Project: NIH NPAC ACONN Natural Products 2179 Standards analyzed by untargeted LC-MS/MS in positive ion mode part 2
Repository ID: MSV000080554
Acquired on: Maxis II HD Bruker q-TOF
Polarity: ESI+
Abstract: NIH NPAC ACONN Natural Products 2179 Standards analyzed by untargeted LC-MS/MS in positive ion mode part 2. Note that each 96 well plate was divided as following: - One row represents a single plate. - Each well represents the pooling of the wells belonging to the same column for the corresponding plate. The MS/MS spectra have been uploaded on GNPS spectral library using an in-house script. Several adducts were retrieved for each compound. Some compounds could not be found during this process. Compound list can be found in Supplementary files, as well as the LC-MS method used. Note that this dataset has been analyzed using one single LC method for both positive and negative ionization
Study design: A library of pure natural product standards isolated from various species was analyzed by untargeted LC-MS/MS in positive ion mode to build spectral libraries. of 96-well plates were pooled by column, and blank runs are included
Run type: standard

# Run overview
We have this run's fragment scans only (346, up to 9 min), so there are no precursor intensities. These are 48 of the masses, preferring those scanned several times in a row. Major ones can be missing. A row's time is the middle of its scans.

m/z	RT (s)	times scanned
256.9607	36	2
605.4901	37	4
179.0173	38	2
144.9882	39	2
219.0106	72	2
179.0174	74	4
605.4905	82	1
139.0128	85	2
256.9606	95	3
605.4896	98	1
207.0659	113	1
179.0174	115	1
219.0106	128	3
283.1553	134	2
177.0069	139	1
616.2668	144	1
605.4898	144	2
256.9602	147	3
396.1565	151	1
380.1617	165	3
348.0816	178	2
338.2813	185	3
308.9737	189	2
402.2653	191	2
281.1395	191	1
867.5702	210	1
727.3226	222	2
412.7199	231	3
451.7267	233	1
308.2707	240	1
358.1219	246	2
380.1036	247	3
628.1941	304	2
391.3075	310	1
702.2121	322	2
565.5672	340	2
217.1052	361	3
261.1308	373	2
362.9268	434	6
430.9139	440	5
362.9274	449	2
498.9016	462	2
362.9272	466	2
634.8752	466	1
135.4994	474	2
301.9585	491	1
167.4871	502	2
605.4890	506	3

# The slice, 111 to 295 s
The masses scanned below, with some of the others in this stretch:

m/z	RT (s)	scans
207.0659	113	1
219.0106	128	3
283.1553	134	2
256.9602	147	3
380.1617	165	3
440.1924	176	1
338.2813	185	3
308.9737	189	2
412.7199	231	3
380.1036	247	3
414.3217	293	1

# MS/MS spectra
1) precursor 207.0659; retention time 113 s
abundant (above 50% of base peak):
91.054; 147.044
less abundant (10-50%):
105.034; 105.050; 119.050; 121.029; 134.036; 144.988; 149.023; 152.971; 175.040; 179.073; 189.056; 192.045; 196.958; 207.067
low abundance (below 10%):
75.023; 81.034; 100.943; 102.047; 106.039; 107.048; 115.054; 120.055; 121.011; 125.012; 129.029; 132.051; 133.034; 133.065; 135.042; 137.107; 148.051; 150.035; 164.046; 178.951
The ion is C11H11O4+. Estimated probability 0.99.
Ranked candidates for C11H12O5 [M+H-H2O]+: Sinapic acid, COc1cc(C=CC(=O)O)cc(OC)c1O: 0.26 | none of these: 0.74

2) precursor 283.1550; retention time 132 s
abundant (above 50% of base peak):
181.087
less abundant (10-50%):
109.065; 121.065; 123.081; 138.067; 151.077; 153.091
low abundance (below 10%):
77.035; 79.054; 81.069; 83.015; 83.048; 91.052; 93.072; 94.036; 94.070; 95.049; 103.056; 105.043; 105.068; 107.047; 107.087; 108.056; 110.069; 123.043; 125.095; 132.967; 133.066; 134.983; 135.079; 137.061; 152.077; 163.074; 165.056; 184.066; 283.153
Fragments: 181.087 C10H13O3+, 153.091 C9H13O2+, 151.077 C9H11O2+, 123.081 C8H11O+, 121.065 C8H9O+, 109.065 C7H9O+. Likely formula C15H22O5 ([M+H]+, ion C15H23O5+). Estimated probability 0.91.

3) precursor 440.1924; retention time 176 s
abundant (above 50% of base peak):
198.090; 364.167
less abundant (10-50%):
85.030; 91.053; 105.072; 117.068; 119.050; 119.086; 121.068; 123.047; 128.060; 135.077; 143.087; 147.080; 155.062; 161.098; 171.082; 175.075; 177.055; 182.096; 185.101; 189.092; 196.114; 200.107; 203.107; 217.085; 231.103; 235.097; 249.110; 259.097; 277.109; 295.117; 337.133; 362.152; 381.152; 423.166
Fragment formulas: 198.090 C13H12NO+, 189.092 C12H13O2+, 171.082 C12H11O+. The ion is C21H30NO9+. Estimated probability 0.99. Class: Prenol lipids.

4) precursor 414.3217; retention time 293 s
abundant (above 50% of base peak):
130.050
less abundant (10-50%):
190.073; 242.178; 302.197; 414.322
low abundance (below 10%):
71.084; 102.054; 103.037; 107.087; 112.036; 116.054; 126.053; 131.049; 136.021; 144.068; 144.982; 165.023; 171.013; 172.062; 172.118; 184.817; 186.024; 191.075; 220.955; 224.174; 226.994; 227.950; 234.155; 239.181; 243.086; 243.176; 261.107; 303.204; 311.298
Likely formula C23H43NO5 ([M+H]+, ion C23H44NO5+). Estimated probability 0.92.

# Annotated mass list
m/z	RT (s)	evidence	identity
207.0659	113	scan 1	C11H11O4+
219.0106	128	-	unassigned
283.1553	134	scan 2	probably C15H22O5 [M+H]+
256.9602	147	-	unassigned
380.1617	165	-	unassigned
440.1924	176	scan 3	C21H30NO9+
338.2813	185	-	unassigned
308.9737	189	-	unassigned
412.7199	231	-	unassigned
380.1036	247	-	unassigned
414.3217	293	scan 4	probably C23H43NO5 [M+H]+